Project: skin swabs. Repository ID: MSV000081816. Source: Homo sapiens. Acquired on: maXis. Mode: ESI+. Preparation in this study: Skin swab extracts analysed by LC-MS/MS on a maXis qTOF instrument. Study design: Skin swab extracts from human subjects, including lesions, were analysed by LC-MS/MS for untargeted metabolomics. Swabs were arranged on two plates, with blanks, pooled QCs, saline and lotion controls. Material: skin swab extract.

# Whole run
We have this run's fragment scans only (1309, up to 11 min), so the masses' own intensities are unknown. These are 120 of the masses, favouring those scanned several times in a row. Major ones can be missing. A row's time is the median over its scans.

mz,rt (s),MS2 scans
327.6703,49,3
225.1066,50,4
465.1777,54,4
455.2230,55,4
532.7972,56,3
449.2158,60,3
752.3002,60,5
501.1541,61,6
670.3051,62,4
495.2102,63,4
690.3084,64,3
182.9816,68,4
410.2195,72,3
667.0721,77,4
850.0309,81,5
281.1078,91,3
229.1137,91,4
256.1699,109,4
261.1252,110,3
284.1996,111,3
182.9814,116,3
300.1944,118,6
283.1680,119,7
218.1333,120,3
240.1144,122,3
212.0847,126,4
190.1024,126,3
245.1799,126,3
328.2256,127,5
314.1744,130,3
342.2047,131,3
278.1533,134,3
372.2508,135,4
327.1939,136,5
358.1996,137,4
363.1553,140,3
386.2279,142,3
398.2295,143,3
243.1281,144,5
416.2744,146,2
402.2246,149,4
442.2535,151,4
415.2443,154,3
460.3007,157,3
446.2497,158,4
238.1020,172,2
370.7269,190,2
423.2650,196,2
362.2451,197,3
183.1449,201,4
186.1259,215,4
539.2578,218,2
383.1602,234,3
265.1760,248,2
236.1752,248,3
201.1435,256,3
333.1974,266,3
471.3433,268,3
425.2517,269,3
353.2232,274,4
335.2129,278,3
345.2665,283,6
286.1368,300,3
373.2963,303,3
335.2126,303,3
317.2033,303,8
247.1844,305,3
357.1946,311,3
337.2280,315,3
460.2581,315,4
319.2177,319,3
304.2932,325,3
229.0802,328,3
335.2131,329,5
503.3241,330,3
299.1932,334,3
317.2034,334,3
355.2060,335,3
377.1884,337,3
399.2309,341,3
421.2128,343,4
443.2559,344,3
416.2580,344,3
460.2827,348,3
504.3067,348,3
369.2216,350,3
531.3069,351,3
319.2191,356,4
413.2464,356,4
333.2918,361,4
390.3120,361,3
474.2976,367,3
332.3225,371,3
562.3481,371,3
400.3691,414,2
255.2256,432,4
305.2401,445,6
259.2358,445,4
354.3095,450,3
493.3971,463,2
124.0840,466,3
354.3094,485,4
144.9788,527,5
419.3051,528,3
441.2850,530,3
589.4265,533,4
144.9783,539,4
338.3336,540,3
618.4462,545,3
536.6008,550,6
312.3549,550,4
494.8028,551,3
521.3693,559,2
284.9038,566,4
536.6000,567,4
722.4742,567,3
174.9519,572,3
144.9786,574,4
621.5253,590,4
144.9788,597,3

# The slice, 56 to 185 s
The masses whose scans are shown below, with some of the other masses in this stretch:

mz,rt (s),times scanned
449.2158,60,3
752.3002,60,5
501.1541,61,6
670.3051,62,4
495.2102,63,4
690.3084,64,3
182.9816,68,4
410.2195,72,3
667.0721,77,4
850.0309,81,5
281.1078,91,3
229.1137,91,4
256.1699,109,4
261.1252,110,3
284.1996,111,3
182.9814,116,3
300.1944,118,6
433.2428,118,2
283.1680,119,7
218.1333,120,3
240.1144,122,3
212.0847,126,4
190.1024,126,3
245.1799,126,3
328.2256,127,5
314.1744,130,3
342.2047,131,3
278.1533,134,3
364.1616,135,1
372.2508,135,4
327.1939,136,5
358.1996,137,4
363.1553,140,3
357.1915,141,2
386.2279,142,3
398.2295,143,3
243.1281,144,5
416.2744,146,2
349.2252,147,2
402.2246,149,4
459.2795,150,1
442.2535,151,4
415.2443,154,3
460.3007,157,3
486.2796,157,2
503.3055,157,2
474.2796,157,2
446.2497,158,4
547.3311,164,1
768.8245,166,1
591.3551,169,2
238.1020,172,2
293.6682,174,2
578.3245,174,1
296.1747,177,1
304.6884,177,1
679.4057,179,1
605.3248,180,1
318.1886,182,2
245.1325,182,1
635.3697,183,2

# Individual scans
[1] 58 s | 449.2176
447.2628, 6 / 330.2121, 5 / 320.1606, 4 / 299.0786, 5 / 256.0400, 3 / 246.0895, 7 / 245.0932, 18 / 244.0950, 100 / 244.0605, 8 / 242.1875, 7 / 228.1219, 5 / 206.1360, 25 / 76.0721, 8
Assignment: Tentative formulas, best first: C25H29N4O4+ 0.09.

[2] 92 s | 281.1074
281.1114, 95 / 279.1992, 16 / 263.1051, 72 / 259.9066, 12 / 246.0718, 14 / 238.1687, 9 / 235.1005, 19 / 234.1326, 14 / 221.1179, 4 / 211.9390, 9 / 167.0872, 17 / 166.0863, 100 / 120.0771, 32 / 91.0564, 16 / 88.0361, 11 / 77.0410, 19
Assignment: Mass differences fit H2O + NH3 to 246.0718, CH2O2 to 235.1005.

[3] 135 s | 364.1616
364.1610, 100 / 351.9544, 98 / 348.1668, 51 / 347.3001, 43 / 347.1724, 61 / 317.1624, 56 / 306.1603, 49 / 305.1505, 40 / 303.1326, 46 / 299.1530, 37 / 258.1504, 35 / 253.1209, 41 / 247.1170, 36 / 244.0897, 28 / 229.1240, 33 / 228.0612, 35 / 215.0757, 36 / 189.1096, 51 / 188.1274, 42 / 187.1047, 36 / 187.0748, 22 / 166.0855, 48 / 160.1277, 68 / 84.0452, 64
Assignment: Mass differences fit C6H8O6 to 188.1274. Low-mass fragments fit 84.0452 C4H6NO+. Commonly read as 84.0452 (glutamate or glutamine fragment), though other structures fit.

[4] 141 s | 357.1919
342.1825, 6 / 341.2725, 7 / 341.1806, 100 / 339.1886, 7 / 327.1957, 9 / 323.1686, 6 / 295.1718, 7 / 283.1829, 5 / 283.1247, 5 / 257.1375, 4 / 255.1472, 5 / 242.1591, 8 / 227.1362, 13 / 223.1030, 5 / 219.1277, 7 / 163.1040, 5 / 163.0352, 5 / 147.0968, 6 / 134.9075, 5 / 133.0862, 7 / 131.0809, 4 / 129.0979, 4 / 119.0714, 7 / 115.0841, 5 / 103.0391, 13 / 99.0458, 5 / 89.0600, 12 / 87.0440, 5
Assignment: Low-mass fragments fit 99.0458 C5H7O2+, 89.0600 C4H9O2+, 87.0440 C4H7O2+.

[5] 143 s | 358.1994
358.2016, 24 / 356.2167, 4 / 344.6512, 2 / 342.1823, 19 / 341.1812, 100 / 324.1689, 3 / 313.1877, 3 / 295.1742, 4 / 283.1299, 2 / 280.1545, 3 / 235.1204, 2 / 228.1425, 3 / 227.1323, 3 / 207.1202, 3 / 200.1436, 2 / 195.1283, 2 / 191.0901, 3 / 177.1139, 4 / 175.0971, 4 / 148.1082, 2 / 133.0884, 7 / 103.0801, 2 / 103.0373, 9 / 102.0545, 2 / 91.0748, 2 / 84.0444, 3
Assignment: Tentative composition C21H28NO4+. A better scan would help confirm this.

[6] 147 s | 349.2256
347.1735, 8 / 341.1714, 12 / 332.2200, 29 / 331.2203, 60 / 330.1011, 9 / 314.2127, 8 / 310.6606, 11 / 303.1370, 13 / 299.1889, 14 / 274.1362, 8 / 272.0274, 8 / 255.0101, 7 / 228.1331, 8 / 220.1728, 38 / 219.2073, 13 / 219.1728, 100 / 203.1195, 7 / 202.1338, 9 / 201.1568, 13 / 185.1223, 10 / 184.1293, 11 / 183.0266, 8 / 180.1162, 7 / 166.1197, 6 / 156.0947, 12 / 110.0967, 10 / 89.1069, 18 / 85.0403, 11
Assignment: Low-mass fragments fit 89.1069 C4H13N2+, 85.0403 C3H5N2O+.

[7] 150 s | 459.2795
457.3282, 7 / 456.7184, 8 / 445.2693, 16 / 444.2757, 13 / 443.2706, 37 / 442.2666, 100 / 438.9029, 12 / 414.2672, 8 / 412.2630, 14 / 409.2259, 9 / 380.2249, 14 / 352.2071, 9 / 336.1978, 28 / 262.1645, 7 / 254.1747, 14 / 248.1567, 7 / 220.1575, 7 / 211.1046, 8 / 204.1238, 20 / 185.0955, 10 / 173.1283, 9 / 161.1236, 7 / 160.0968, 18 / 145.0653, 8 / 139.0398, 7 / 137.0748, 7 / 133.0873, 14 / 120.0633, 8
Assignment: The ion is C20H43O11+. A better scan would help confirm this. Some main peaks are unassigned, so the spectrum may be mixed.

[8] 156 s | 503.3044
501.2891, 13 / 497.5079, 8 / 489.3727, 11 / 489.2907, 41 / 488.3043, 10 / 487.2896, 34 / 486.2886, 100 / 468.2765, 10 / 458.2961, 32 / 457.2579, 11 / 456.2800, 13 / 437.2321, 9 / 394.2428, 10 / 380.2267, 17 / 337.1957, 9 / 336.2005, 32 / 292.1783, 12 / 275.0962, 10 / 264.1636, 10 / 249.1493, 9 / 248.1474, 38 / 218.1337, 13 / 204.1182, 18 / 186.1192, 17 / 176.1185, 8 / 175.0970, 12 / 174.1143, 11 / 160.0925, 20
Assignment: Tentative composition C22H47O12+. A better scan would help confirm this. Some main peaks are unassigned, so the spectrum may be mixed.

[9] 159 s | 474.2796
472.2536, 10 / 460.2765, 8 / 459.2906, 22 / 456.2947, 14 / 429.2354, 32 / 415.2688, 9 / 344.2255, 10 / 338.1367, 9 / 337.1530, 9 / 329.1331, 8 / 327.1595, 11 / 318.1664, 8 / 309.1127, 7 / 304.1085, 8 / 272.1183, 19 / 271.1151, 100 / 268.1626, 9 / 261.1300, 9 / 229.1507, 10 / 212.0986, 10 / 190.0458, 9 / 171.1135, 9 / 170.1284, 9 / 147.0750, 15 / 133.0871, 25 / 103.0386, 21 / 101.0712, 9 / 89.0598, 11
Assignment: Low-mass fragments fit 147.0750 C5H11N2O3+, 103.0386 C4H7O3+, 101.0712 C4H9N2O+, 89.0598 C4H9O2+.

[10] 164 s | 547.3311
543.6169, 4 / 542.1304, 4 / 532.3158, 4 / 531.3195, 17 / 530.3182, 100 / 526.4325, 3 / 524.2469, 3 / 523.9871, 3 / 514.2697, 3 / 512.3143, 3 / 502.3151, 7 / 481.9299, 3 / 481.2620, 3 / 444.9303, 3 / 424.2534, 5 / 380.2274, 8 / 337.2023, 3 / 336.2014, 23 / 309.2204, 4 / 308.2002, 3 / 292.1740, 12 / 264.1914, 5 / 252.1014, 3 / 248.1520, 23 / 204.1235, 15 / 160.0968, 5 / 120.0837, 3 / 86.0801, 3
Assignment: Tentative composition C24H51O13+. A better scan would help confirm this. Some main peaks are unassigned, so the spectrum may be mixed.

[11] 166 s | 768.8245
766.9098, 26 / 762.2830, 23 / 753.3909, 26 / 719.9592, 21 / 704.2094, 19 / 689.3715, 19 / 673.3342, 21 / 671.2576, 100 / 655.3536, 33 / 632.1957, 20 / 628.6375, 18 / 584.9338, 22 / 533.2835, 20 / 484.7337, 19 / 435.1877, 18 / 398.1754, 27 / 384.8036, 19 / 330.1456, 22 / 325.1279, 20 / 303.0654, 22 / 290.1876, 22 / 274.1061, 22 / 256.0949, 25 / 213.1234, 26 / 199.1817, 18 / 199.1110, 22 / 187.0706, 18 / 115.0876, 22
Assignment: Low-mass fragments fit 115.0876 C5H11N2O+.

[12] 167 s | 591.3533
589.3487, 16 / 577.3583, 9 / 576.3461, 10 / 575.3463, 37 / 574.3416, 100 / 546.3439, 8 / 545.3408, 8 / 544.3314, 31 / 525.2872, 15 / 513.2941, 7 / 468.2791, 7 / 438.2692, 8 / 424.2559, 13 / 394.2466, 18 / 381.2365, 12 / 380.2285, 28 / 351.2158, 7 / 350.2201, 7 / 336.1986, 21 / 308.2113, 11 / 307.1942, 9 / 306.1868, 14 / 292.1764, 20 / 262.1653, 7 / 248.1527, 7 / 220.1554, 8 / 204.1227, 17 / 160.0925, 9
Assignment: Tentative composition C26H55O14+. A better scan would help confirm this. Some main peaks are unassigned, so the spectrum may be mixed.

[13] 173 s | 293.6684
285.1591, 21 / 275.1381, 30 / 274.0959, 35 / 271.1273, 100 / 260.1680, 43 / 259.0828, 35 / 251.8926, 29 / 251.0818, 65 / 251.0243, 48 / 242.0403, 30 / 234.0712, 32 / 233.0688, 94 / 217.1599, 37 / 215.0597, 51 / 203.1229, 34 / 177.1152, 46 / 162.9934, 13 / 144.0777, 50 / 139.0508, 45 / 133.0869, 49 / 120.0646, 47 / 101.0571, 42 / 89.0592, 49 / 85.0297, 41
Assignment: Low-mass fragments fit 89.0592 C4H9O2+, 85.0297 C4H5O2+. Commonly read as 89.0592 (polyethylene glycol unit), though other structures fit.

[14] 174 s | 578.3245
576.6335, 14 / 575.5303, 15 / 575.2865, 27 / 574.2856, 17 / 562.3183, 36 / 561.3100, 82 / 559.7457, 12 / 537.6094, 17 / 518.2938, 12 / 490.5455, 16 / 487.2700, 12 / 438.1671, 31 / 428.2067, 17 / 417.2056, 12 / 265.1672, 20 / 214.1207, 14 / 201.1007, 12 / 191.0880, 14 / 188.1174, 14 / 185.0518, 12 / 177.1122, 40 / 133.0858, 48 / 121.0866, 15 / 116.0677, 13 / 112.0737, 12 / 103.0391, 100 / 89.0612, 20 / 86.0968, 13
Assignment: Low-mass fragments fit 89.0612 C4H9O2+, 86.0968 C5H12N+. Commonly read as 89.0612 (polyethylene glycol unit), though other structures fit.

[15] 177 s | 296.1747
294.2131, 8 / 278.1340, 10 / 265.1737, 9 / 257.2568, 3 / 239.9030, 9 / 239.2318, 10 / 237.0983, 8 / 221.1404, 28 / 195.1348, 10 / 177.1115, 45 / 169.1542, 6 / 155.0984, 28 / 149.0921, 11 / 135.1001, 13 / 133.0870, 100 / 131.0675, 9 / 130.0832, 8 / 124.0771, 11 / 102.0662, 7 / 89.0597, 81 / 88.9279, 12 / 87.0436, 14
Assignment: Mass differences fit C2H5NO2 to 221.1404. Low-mass fragments fit 135.1001 C6H15O3+, 124.0771 C7H10NO+, 89.0597 C4H9O2+, 87.0436 C4H7O2+. Commonly read as 89.0597 (polyethylene glycol unit), though other structures fit.

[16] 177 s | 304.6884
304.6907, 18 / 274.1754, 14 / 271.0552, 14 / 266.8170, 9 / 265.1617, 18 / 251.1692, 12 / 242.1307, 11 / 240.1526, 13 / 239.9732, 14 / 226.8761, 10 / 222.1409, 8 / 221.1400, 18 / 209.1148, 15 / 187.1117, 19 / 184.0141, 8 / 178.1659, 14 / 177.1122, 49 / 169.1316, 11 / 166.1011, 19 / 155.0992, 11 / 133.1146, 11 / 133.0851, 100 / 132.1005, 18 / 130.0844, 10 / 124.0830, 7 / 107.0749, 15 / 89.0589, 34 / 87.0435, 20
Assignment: Low-mass fragments fit 89.0589 C4H9O2+, 87.0435 C4H7O2+. Commonly read as 89.0589 (polyethylene glycol unit), though other structures fit.

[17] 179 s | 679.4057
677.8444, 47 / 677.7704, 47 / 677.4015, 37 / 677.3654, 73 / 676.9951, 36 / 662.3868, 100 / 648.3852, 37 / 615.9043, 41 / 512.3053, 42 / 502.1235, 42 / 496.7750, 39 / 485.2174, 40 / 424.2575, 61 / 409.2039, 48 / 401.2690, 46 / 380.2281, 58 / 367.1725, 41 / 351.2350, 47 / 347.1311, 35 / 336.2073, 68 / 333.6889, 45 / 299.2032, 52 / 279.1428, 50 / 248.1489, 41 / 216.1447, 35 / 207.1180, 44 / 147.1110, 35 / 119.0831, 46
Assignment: Tentative composition C30H63O16+. A better scan would help confirm this. Some main peaks are unassigned, so the spectrum may be mixed.

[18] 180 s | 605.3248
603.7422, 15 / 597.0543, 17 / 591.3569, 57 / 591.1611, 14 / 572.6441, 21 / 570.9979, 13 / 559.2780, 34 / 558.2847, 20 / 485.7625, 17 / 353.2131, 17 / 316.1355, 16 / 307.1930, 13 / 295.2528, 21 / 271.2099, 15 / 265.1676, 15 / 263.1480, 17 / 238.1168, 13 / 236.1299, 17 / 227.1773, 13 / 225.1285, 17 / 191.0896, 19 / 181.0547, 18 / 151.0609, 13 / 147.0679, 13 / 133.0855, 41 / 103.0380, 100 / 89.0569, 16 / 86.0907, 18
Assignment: Mass differences fit C2H6O to 559.2780. Low-mass fragments fit 103.0380 C4H7O3+.

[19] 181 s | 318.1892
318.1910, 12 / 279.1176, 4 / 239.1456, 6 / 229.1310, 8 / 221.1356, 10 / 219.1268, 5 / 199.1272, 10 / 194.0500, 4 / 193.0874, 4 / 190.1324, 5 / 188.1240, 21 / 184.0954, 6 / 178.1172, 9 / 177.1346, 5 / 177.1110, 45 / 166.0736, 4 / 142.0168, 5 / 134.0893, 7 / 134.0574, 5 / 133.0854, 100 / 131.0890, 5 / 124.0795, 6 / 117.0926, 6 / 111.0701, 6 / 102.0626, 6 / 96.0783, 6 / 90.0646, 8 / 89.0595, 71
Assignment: Low-mass fragments fit 117.0926 C6H13O2+, 89.0595 C4H9O2+. Commonly read as 89.0595 (polyethylene glycol unit), though other structures fit. Tentative formulas, best first: C15H28NO6+ 0.34.

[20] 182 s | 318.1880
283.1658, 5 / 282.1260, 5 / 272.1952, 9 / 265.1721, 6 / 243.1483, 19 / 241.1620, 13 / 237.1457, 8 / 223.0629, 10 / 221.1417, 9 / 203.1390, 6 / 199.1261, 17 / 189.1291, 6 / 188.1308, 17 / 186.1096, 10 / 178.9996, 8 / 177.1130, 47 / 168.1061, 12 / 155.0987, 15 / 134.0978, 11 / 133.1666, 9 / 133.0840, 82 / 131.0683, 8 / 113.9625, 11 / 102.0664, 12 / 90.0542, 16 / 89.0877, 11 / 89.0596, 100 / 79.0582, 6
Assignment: Low-mass fragments fit 90.0542 C3H8NO2+, 89.0596 C4H9O2+. Commonly read as 89.0596 (polyethylene glycol unit), though other structures fit.

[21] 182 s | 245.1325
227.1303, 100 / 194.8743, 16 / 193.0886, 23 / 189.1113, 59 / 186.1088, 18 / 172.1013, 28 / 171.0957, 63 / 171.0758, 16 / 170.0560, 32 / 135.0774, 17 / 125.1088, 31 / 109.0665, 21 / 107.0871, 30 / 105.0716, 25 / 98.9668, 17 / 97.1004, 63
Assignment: Low-mass fragments fit 125.1088 C7H13N2+, 109.0665 C7H9O+, 107.0871 C8H11+, 97.1004 C7H13+.

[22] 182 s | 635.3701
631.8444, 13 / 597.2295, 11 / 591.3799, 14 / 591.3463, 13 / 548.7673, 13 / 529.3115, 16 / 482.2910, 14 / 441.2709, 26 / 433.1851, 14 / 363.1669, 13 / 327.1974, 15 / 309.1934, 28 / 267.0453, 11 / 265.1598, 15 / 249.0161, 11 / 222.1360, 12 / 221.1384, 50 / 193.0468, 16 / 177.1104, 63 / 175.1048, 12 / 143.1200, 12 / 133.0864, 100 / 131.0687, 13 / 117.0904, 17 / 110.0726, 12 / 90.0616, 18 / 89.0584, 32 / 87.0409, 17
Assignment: Mass differences fit CO2 to 591.3799. Low-mass fragments fit 89.0584 C4H9O2+. Commonly read as 89.0584 (polyethylene glycol unit), though other structures fit.

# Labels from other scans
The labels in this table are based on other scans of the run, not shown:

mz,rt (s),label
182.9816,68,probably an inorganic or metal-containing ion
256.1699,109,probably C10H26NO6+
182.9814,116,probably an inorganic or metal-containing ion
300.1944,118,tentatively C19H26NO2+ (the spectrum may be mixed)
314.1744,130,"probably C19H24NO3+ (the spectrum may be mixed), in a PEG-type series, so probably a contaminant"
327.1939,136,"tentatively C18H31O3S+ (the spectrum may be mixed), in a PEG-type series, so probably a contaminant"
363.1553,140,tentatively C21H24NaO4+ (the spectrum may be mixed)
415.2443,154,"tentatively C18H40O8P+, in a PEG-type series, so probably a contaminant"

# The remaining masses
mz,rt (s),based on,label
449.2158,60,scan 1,unknown
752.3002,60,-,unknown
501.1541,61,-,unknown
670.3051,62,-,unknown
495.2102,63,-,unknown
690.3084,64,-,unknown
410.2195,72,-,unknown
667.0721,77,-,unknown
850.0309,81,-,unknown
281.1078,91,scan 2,unknown
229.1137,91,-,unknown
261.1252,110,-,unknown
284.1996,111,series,"likely a PEG-type polymer or detergent, in a series with steps of C2H4O"
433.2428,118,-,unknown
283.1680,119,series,"likely a PEG-type polymer or detergent, in a series with steps of C2H4O"
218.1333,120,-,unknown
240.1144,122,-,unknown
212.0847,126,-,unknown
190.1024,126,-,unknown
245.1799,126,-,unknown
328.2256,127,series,"likely a PEG-type polymer or detergent, in a series with steps of C2H4O"
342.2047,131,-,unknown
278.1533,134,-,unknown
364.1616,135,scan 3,unknown
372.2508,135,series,"likely a PEG-type polymer or detergent, in a series with steps of C2H4O"
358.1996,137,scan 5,"tentatively C21H28NO4+, in a PEG-type series, so probably a contaminant"
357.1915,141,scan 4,unknown
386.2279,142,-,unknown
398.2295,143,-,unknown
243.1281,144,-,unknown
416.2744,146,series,"likely a PEG-type polymer or detergent, in a series with steps of C2H4O"
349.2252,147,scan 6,unknown
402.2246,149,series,"likely a PEG-type polymer or detergent, in a series with steps of C2H4O"
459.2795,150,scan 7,probably C20H43O11+ (the spectrum may be mixed)
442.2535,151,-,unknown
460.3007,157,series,"likely a PEG-type polymer or detergent, in a series with steps of C2H4O"
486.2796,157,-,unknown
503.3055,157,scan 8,tentatively C22H47O12+ (the spectrum may be mixed)
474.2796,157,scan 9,unknown
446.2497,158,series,"likely a PEG-type polymer or detergent, in a series with steps of C2H4O"
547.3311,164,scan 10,tentatively C24H51O13+ (the spectrum may be mixed)
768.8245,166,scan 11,unknown
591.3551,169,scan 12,tentatively C26H55O14+ (the spectrum may be mixed)
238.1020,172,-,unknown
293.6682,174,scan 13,unknown
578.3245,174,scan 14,unknown
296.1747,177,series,"likely a PEG-type polymer or detergent, in a series with steps of C2H4O"
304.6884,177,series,"likely a PEG-type polymer or detergent, in a series with steps of C2H4O"
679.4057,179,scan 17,tentatively C30H63O16+ (the spectrum may be mixed)
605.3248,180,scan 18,unknown
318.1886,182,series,"likely a PEG-type polymer or detergent, in a series with steps of C2H4O"
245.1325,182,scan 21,unknown
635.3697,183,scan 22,unknown